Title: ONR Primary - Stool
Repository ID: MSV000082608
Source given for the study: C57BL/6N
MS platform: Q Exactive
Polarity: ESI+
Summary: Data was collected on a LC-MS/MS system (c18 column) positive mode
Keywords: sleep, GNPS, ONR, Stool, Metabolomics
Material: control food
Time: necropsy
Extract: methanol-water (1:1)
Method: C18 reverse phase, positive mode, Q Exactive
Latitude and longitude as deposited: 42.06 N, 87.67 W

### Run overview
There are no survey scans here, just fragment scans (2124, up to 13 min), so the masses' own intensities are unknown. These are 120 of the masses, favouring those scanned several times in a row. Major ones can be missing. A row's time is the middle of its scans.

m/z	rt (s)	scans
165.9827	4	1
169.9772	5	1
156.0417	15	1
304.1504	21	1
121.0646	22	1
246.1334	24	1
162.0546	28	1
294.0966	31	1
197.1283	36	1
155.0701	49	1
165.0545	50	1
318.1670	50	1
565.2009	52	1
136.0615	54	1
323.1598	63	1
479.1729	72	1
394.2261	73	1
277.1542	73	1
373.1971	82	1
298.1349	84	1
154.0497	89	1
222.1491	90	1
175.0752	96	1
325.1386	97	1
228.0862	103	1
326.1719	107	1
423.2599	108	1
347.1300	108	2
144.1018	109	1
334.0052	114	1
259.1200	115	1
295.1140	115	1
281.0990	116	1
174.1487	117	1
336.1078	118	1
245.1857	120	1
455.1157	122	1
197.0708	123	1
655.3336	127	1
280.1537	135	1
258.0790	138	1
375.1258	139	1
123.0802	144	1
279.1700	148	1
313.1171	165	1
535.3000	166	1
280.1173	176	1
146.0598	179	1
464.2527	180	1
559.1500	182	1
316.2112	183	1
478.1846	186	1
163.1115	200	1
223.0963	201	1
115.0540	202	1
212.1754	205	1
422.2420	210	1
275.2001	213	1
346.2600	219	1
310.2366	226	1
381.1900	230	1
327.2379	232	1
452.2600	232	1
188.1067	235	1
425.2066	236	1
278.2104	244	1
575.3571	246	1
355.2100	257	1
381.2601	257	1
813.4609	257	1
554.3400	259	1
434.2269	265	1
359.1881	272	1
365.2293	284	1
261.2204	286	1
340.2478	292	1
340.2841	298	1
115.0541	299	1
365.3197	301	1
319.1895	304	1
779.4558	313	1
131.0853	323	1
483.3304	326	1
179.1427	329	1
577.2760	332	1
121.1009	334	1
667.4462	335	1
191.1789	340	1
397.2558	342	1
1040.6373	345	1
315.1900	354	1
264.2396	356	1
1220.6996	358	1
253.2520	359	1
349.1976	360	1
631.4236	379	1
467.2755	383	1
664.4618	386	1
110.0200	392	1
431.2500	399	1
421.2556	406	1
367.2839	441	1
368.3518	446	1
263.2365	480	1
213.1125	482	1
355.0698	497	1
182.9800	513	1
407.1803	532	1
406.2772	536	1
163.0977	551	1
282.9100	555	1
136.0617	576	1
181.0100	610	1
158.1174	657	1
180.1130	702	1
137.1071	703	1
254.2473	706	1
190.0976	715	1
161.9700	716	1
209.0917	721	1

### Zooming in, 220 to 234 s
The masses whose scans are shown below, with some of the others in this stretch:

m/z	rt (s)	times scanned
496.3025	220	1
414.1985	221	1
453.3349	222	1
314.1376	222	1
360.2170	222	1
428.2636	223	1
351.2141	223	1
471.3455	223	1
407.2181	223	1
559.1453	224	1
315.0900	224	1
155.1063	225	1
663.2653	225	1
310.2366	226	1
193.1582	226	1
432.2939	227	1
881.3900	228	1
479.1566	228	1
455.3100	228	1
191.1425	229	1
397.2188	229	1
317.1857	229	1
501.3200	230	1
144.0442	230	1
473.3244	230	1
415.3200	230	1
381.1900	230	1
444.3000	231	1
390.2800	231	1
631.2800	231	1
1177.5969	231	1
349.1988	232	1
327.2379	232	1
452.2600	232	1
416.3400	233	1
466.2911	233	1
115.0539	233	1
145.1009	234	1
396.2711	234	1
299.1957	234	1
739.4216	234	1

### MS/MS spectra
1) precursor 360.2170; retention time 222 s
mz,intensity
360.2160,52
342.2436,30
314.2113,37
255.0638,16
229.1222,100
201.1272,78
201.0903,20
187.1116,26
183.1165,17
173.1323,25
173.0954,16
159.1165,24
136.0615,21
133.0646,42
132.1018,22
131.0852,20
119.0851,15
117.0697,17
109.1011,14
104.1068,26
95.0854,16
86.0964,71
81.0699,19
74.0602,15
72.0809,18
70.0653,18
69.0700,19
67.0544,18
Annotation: Tentative composition C21H30NO4+. (p = 0.79).
Peak assignments: 67.0544 C5H7+ | 69.0700 C5H9+ | 70.0653 C4H8N+ | 72.0809 C4H10N+ | 74.0602 C3H8NO+ | 81.0699 C6H9+ | 86.0964 C5H12N+ | 95.0854 C7H11+ | 104.1068 C5H14NO+ | 109.1011 C8H13+ | 117.0697 C9H9+ | 119.0851 C9H11+ | 131.0852 C10H11+ | 132.1018 C6H14NO2+ | 133.0646 C9H9O+ | 159.1165 C12H15+ | 173.0954 C12H13O+ (C9H17NO3 lost) | 173.1323 C13H17+ (C8H13NO4 lost) | 183.1165 C14H15+ (C7H15NO4 lost) | 187.1116 C13H15O+ (C8H15NO3 lost) | 201.0903 C13H13O2+ (C8H17NO2 lost) | 201.1272 C14H17O+ (C7H13NO3 lost) | 229.1222 C15H17O2+ (C6H13NO2 lost) | 314.2113 C20H28NO2+ (CH2O2 lost) | 360.2160 precursor

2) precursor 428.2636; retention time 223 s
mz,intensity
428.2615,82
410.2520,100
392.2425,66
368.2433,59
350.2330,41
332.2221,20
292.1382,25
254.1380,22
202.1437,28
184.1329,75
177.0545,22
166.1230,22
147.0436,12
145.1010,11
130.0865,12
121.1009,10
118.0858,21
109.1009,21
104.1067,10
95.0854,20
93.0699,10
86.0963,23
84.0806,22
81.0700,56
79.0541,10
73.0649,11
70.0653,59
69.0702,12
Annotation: Ion formula C22H38NO7+; adduct and structure open. (p = 0.99).
Peak assignments: 69.0702 C5H9+ | 70.0653 C4H8N+ | 73.0649 C4H9O+ | 79.0541 C6H7+ | 81.0700 C6H9+ | 84.0806 C5H10N+ | 86.0963 C5H12N+ | 93.0699 C7H9+ | 95.0854 C7H11+ | 104.1067 C5H14NO+ | 109.1009 C8H13+ | 118.0858 C5H12NO2+ | 121.1009 C9H13+ | 130.0865 C6H12NO2+ | 145.1010 C11H13+ | 147.0436 C9H7O2+ | 166.1230 C10H16NO+ | 177.0545 C10H9O3+ | 184.1329 C10H18NO2+ | 202.1437 C10H20NO3+ | 254.1380 C13H20NO4+ (C9H18O3 lost) | 292.1382 C12H22NO7+ (C10H16 lost) | 332.2221 C20H30NO3+ | 350.2330 C20H32NO4+ (C2H6O3 lost) | 368.2433 C20H34NO5+ (C2H4O2 lost) | 392.2425 C22H34NO5+ (2 H2O lost) | 410.2520 C22H36NO6+ (H2O lost) | 428.2615 precursor

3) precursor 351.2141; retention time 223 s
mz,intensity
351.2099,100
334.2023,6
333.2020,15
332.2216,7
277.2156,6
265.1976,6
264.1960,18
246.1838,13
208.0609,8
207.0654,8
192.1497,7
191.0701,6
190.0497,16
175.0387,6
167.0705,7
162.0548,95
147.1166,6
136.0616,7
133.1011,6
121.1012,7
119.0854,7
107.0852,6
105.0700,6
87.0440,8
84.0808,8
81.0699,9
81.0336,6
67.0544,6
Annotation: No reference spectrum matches. Ranked ion formulas (unconfirmed): C16H27N6O3+ 0.45. Low-mass fragments fit 147.1166 C11H15+, 136.0616 C5H6N5+, 133.1011 C10H13+, 121.1012 C9H13+, 119.0854 C9H11+, 107.0852 C8H11+, 105.0700 C8H9+, 87.0440 C4H7O2+, 84.0808 C5H10N+, 81.0699 C6H9+, 81.0336 C5H5O+, 67.0544 C5H7+.

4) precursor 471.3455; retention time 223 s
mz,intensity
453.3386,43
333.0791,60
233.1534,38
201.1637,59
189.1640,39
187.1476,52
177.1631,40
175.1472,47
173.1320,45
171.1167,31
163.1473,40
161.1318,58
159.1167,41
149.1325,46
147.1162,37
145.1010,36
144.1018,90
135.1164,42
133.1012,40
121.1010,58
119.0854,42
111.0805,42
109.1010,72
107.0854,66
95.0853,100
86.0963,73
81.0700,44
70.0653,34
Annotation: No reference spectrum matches. No confident formula. Low-mass fragments fit 173.1320 C13H17+, 171.1167 C13H15+, 163.1473 C12H19+, 161.1318 C12H17+, 159.1167 C12H15+, 149.1325 C11H17+, 147.1162 C11H15+, 145.1010 C11H13+, 144.1018 C7H14NO2+, 135.1164 C10H15+, 133.1012 C10H13+, 121.1010 C9H13+, 119.0854 C9H11+, 111.0805 C7H11O+, 109.1010 C8H13+, 107.0854 C8H11+, 95.0853 C7H11+, 86.0963 C5H12N+, 81.0700 C6H9+, 70.0653 C4H8N+. Commonly read as 86.0963 (leucine or isoleucine immonium), 70.0653 (proline immonium), though other structures fit.

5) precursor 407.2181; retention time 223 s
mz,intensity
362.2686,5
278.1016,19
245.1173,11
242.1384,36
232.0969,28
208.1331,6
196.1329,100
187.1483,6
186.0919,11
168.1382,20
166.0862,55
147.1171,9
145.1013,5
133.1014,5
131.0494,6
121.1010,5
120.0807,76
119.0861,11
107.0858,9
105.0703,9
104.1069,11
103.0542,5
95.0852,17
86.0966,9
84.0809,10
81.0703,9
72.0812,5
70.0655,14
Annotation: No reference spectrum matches. Ranked ion formulas (unconfirmed): C21H31N2O6+ 0.14. Low-mass fragments fit 168.1382 C10H18NO+, 147.1171 C11H15+, 121.1010 C9H13+, 120.0807 C8H10N+, 107.0858 C8H11+, 105.0703 C8H9+, 104.1069 C5H14NO+, 103.0542 C8H7+, 95.0852 C7H11+, 86.0966 C5H12N+, 84.0809 C5H10N+, 81.0703 C6H9+, 70.0655 C4H8N+. Commonly read as 120.0807 (phenylalanine immonium), though other structures fit.

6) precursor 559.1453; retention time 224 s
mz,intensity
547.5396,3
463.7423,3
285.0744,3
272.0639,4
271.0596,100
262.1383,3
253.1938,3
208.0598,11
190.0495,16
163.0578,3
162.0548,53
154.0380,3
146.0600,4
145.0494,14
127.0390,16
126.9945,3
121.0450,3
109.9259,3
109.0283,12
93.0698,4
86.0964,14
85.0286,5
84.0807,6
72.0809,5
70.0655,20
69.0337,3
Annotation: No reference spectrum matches. No confident formula. Low-mass fragments fit 145.0494 C6H9O4+, 127.0390 C6H7O3+, 109.0283 C6H5O2+, 86.0964 C5H12N+, 85.0286 C4H5O2+, 84.0807 C5H10N+, 72.0809 C4H10N+, 70.0655 C4H8N+. Commonly read as 70.0655 (proline immonium), though other structures fit.

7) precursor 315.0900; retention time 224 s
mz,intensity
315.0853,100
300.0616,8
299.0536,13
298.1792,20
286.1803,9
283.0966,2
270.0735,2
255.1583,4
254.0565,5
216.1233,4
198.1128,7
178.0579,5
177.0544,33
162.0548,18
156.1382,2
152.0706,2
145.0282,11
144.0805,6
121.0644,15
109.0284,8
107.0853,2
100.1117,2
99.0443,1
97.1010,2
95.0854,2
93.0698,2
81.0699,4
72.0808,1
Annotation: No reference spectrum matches. No confident formula. Low-mass fragments fit 144.0805 C10H10N+, 121.0644 C8H9O+, 109.0284 C6H5O2+, 107.0853 C8H11+, 100.1117 C6H14N+, 95.0854 C7H11+, 93.0698 C7H9+, 81.0699 C6H9+.

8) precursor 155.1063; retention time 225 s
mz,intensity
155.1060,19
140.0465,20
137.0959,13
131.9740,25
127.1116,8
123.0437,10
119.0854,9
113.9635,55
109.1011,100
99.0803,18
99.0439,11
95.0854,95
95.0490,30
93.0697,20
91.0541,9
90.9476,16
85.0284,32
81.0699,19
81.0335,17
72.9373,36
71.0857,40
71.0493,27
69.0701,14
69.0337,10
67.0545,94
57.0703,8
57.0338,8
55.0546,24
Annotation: Ion formula C9H15O2+; adduct and structure open. (p = 1.00).
Peak assignments: 55.0546 C4H7+ (C5H8O2 lost) | 57.0338 C3H5O+ (C6H10O lost) | 57.0703 C4H9+ (C5H6O2 lost) | 67.0545 C5H7+ (C4H8O2 lost) | 69.0337 C4H5O+ (C5H10O lost) | 69.0701 C5H9+ (C4H6O2 lost) | 71.0493 C4H7O+ (C5H8O lost) | 71.0857 C5H11+ (C4H4O2 lost) | 81.0335 C5H5O+ (C4H10O lost) | 81.0699 C6H9+ (C3H6O2 lost) | 85.0284 C4H5O2+ (C5H10 lost) | 91.0541 C7H7+ | 93.0697 C7H9+ (C2H6O2 lost) | 95.0490 C6H7O+ (C3H8O lost) | 95.0854 C7H11+ (C2H4O2 lost) | 99.0439 C5H7O2+ (C4H8 lost) | 99.0803 C6H11O+ (C3H4O lost) | 109.1011 C8H13+ (CH2O2 lost) | 119.0854 C9H11+ (2 H2O lost) | 127.1116 C8H15O+ (CO lost) | 137.0959 C9H13O+ (H2O lost) | 155.1060 precursor
Chance of each structure: 5-pentyl-3H-furan-2-one, CCCCCC1=CCC(=O)O1 as [M+H]+ 0.10 | 4-oxononanoic acid, CCCCCC(=O)CCC(=O)O as [M+H-H2O]+ 0.06 | not listed 0.84

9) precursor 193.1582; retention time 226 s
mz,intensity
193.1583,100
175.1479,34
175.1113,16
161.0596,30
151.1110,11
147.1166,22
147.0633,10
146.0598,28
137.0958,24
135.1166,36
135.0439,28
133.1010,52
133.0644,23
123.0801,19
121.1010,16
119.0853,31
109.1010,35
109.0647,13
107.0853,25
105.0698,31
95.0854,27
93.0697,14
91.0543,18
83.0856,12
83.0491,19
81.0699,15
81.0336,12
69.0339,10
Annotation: C13H21O+; most likely C13H20O as [M+H]+. No structure assigned. (p = 0.74).
Peak assignments: 69.0339 C4H5O+ (C9H16 lost) | 81.0336 C5H5O+ (C8H16 lost) | 81.0699 C6H9+ (C7H12O lost) | 83.0491 C5H7O+ (C8H14 lost) | 83.0856 C6H11+ (C7H10O lost) | 91.0543 C7H7+ (C6H14O lost) | 93.0697 C7H9+ (C6H12O lost) | 95.0854 C7H11+ (C6H10O lost) | 105.0698 C8H9+ (C5H12O lost) | 107.0853 C8H11+ (C5H10O lost) | 109.0647 C7H9O+ (C6H12 lost) | 109.1010 C8H13+ (C5H8O lost) | 119.0853 C9H11+ (C4H10O lost) | 121.1010 C9H13+ (C4H8O lost) | 123.0801 C8H11O+ (C5H10 lost) | 133.1010 C10H13+ (C3H8O lost) | 135.1166 C10H15+ (C3H6O lost) | 137.0958 C9H13O+ (C4H8 lost) | 147.1166 C11H15+ (C2H6O lost) | 151.1110 C10H15O+ (C3H6 lost) | 175.1479 C13H19+ (H2O lost) | 193.1583 precursor
Chance of each structure for C13H20O [M+H]+: Ionone, CC(=O)C=CC1C(C)=CCCC1(C)C 0.09 | 1-(3-methyl-6-prop-1-en-2-ylcyclohex-2-en-1-yl)propan-2-one, C=C(C)C1CCC(C)=CC1CC(C)=O 0.05 | pseudoionone, CC(=O)C=CC=C(C)CCC=C(C)C 0.04 | not listed 0.82

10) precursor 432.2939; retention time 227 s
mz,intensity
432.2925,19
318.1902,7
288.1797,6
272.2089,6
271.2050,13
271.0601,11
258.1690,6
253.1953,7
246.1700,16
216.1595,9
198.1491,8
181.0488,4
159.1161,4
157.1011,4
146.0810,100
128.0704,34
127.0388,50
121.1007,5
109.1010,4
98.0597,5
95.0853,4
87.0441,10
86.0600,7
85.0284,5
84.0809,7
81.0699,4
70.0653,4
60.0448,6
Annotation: Tentative composition C22H42NO7+. (p = 0.66).
Peak assignments: 60.0448 C2H6NO+ | 84.0809 C5H10N+ | 85.0284 C4H5O2+ | 86.0600 C4H8NO+ | 87.0441 C4H7O2+ | 98.0597 C5H8NO+ | 121.1007 C9H13+ | 127.0388 C6H7O3+ | 128.0704 C6H10NO2+ | 146.0810 C6H12NO3+ | 157.1011 C12H13+ | 159.1161 C12H15+ | 181.0488 C9H9O4+ | 198.1491 C11H20NO2+ | 216.1595 C11H22NO3+ | 246.1700 C12H24NO4+ (C10H18O3 lost) | 253.1953 C19H25+ | 258.1690 C13H24NO4+ (C9H18O3 lost) | 271.2050 C19H27O+ | 288.1797 C14H26NO5+ (C8H16O2 lost) | 318.1902 C15H28NO6+ (C7H14O lost) | 432.2925 precursor

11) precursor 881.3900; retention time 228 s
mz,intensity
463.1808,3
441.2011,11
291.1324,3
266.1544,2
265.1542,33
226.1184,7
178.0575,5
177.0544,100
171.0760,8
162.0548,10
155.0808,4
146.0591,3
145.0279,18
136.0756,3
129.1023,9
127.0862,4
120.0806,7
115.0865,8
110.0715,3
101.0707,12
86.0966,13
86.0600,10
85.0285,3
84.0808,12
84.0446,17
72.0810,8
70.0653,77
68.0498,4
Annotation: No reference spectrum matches. No confident formula. Low-mass fragments fit 171.0760 C7H11N2O3+, 129.1023 C6H13N2O+, 120.0806 C8H10N+, 115.0865 C5H11N2O+, 101.0707 C4H9N2O+, 86.0966 C5H12N+, 86.0600 C4H8NO+, 84.0808 C5H10N+, 84.0446 C4H6NO+, 72.0810 C4H10N+, 70.0653 C4H8N+. Commonly read as 84.0446 (glutamate or glutamine fragment), 70.0653 (proline immonium), though other structures fit.

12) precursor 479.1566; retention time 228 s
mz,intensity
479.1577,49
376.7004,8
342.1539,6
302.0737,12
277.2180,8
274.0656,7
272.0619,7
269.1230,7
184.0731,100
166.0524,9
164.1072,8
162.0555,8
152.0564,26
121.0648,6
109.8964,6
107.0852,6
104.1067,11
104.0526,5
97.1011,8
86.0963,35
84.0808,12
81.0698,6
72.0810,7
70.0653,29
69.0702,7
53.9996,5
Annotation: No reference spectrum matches. No confident formula. Low-mass fragments fit 164.1072 C10H14NO+, 121.0648 C8H9O+, 107.0852 C8H11+, 104.1067 C5H14NO+, 97.1011 C7H13+, 86.0963 C5H12N+, 84.0808 C5H10N+, 81.0698 C6H9+, 72.0810 C4H10N+, 70.0653 C4H8N+, 69.0702 C5H9+. Commonly read as 70.0653 (proline immonium), though other structures fit.

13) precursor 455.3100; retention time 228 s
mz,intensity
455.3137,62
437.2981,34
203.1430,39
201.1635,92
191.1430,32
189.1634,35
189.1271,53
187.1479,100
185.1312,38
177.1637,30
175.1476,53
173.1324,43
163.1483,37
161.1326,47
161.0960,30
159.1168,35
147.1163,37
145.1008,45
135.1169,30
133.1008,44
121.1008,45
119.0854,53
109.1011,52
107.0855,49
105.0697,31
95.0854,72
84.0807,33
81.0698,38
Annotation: Tentative composition C24H43N2O6+. A better scan would help confirm this. (p = 0.76).
Peak assignments: 81.0698 C6H9+ | 84.0807 C5H10N+ | 95.0854 C7H11+ | 105.0697 C8H9+ | 107.0855 C8H11+ | 109.1011 C8H13+ | 119.0854 C9H11+ | 121.1008 C9H13+ | 133.1008 C10H13+ | 135.1169 C10H15+ | 145.1008 C11H13+ | 147.1163 C11H15+ | 159.1168 C12H15+ | 161.0960 C11H13O+ | 161.1326 C12H17+ | 163.1483 C12H19+ | 173.1324 C13H17+ | 175.1476 C13H19+ | 177.1637 C13H21+ | 187.1479 C14H19+ | 189.1271 C13H17O+ | 189.1634 C14H21+ | 191.1430 C13H19O+ | 201.1635 C15H21+ | 203.1430 C14H19O+ | 455.3137 precursor

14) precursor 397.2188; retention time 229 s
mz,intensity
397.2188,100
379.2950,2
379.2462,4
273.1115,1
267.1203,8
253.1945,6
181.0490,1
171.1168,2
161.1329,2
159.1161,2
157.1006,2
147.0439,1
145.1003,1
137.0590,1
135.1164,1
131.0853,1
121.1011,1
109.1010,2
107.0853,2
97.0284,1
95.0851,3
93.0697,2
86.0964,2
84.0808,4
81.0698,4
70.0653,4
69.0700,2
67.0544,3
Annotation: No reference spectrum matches. No confident formula. Low-mass fragments fit 171.1168 C13H15+, 161.1329 C12H17+, 159.1161 C12H15+, 157.1006 C12H13+, 135.1164 C10H15+, 131.0853 C10H11+, 121.1011 C9H13+, 109.1010 C8H13+, 107.0853 C8H11+, 97.0284 C5H5O2+, 95.0851 C7H11+, 93.0697 C7H9+, 86.0964 C5H12N+, 84.0808 C5H10N+, 81.0698 C6H9+, 70.0653 C4H8N+, 69.0700 C5H9+, 67.0544 C5H7+. Commonly read as 84.0808 (lysine or pipecolate immonium), 70.0653 (proline immonium), though other structures fit.

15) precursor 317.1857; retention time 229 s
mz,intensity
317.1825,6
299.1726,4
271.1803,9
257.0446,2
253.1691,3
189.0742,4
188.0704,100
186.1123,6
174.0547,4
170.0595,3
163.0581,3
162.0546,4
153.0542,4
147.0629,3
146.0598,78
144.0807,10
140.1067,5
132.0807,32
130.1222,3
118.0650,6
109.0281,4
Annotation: C18H25N2O3+; most likely C18H24N2O3 as [M+H]+. No structure assigned. (p = 1.00).
Peak assignments: 109.0281 C6H5O2+ | 118.0650 C8H8N+ (C10H17NO3 lost) | 132.0807 C9H10N+ (C9H15NO3 lost) | 140.1067 C8H14NO+ (C10H11NO2 lost) | 144.0807 C10H10N+ (C8H15NO3 lost) | 146.0598 C9H8NO+ (C9H17NO2 lost) | 174.0547 C10H8NO2+ (C8H17NO lost) | 186.1123 C9H16NO3+ (C9H9N lost) | 188.0704 C11H10NO2+ (C7H15NO lost) | 271.1803 C17H23N2O+ (CH2O2 lost) | 317.1825 precursor

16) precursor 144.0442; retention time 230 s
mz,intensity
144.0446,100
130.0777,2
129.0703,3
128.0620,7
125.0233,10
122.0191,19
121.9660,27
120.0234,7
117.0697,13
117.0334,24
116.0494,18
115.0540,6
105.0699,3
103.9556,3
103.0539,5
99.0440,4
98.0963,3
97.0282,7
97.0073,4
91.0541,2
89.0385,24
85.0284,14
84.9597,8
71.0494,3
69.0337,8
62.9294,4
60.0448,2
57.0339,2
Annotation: Tentative composition C9H6NO+.

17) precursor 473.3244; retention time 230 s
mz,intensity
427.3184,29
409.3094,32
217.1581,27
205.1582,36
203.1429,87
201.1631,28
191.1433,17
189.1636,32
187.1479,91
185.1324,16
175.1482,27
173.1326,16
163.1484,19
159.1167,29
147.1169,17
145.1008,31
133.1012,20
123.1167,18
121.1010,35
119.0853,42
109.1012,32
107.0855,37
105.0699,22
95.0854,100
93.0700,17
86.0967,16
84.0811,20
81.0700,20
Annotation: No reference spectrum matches. No confident formula. Losses from the precursor: CH2O2 to 427.3184, CH2O2 + H2O to 409.3094. Low-mass fragments fit 173.1326 C13H17+, 163.1484 C12H19+, 159.1167 C12H15+, 147.1169 C11H15+, 145.1008 C11H13+, 133.1012 C10H13+, 123.1167 C9H15+, 121.1010 C9H13+, 119.0853 C9H11+, 109.1012 C8H13+, 107.0855 C8H11+, 105.0699 C8H9+, 95.0854 C7H11+, 93.0700 C7H9+, 86.0967 C5H12N+, 84.0811 C5H10N+, 81.0700 C6H9+. Commonly read as 86.0967 (leucine or isoleucine immonium), 84.0811 (lysine or pipecolate immonium), though other structures fit.

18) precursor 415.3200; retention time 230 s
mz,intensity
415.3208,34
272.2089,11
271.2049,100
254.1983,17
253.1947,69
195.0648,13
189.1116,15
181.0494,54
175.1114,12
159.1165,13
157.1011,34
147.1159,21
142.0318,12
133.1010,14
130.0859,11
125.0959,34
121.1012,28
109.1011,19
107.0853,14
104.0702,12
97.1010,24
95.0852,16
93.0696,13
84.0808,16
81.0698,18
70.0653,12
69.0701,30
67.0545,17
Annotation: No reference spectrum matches. No confident formula. Low-mass fragments fit 159.1165 C12H15+, 157.1011 C12H13+, 133.1010 C10H13+, 130.0859 C6H12NO2+, 125.0959 C8H13O+, 121.1012 C9H13+, 109.1011 C8H13+, 107.0853 C8H11+, 104.0702 C4H10NO2+, 97.1010 C7H13+, 95.0852 C7H11+, 93.0696 C7H9+, 84.0808 C5H10N+, 81.0698 C6H9+, 70.0653 C4H8N+, 69.0701 C5H9+, 67.0545 C5H7+. Commonly read as 84.0808 (lysine or pipecolate immonium), though other structures fit.

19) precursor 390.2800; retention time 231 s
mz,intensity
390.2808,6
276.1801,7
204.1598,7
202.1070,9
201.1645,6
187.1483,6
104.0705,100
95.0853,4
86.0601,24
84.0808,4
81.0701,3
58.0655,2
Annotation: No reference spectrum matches. No confident formula. Low-mass fragments fit 104.0705 C4H10NO2+, 86.0601 C4H8NO+.

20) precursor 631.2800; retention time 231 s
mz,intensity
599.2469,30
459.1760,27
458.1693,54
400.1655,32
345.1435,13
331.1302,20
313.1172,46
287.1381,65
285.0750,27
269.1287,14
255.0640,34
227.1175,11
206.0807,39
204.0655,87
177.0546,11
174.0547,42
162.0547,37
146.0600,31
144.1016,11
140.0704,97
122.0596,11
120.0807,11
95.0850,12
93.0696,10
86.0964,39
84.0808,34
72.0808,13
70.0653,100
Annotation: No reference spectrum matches. No confident formula. Low-mass fragments fit 144.1016 C7H14NO2+, 140.0704 C7H10NO2+, 122.0596 C7H8NO+, 120.0807 C8H10N+, 95.0850 C7H11+, 93.0696 C7H9+, 86.0964 C5H12N+, 84.0808 C5H10N+, 72.0808 C4H10N+, 70.0653 C4H8N+. Commonly read as 84.0808 (lysine or pipecolate immonium), 70.0653 (proline immonium), though other structures fit.

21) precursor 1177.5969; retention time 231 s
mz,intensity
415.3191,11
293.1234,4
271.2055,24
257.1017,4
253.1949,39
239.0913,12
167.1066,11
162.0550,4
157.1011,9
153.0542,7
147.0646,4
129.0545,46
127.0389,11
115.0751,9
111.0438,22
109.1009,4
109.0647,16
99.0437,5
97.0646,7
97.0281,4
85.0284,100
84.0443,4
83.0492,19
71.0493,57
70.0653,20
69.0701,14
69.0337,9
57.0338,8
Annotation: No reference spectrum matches. No confident formula. Low-mass fragments fit 157.1011 C12H13+, 153.0542 C8H9O3+, 129.0545 C6H9O3+, 127.0389 C6H7O3+, 115.0751 C6H11O2+, 111.0438 C6H7O2+, 109.0647 C7H9O+, 97.0646 C6H9O+, 85.0284 C4H5O2+, 83.0492 C5H7O+, 71.0493 C4H7O+, 70.0653 C4H8N+, 69.0701 C5H9+, 69.0337 C4H5O+, 57.0338 C3H5O+. Commonly read as 70.0653 (proline immonium), though other structures fit.

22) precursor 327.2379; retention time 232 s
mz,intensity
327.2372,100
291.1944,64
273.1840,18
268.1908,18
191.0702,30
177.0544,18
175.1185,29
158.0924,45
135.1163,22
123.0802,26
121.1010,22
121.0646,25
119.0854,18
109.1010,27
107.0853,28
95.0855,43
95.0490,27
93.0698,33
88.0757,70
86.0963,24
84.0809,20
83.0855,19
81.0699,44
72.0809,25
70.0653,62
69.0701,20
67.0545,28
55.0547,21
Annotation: C16H31N4O3+; most likely C16H30N4O3 as [M+H]+. No structure assigned. A better scan would help confirm this. (p = 0.80).
Peak assignments: 55.0547 C4H7+ | 67.0545 C5H7+ | 69.0701 C5H9+ | 70.0653 C4H8N+ | 72.0809 C4H10N+ | 81.0699 C6H9+ | 83.0855 C6H11+ | 84.0809 C5H10N+ | 86.0963 C5H12N+ | 88.0757 C4H10NO+ | 93.0698 C7H9+ | 95.0490 C6H7O+ | 95.0855 C7H11+ | 107.0853 C8H11+ | 109.1010 C8H13+ | 119.0854 C9H11+ | 121.0646 C8H9O+ | 121.1010 C9H13+ | 123.0802 C8H11O+ | 135.1163 C10H15+ (C6H16N4O3 lost) | 158.0924 C6H12N3O2+ (C10H19NO lost) | 175.1185 C6H15N4O2+ (C10H16O lost) | 177.0544 C10H9O3+ | 268.1908 C15H26NO3+ (CH5N3 lost) | 273.1840 C16H23N3O+• | 291.1944 C16H25N3O2+• | 327.2372 precursor

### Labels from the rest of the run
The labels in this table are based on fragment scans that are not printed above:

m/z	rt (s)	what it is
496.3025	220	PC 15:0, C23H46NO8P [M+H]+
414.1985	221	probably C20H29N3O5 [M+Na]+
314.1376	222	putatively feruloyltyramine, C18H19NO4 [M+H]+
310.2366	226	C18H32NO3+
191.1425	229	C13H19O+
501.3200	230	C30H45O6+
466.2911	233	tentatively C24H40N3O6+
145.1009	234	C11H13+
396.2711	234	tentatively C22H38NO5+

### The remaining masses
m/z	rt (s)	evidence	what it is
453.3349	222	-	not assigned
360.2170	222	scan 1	tentatively C21H30NO4+
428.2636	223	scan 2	C22H38NO7+
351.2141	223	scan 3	not assigned
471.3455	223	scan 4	not assigned
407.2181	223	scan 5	not assigned
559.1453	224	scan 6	not assigned
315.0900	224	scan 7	not assigned
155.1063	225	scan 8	C9H15O2+
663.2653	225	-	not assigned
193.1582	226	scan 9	probably C13H20O [M+H]+
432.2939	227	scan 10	tentatively C22H42NO7+
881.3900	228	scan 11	not assigned
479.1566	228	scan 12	not assigned
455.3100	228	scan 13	tentatively C24H43N2O6+
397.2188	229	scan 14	not assigned
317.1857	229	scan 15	probably C18H24N2O3 [M+H]+
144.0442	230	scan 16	tentatively C9H6NO+
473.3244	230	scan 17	not assigned
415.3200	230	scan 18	not assigned
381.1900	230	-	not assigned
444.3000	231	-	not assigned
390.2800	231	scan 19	not assigned
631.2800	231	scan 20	not assigned
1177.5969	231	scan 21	not assigned
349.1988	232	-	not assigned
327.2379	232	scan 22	probably C16H30N4O3 [M+H]+
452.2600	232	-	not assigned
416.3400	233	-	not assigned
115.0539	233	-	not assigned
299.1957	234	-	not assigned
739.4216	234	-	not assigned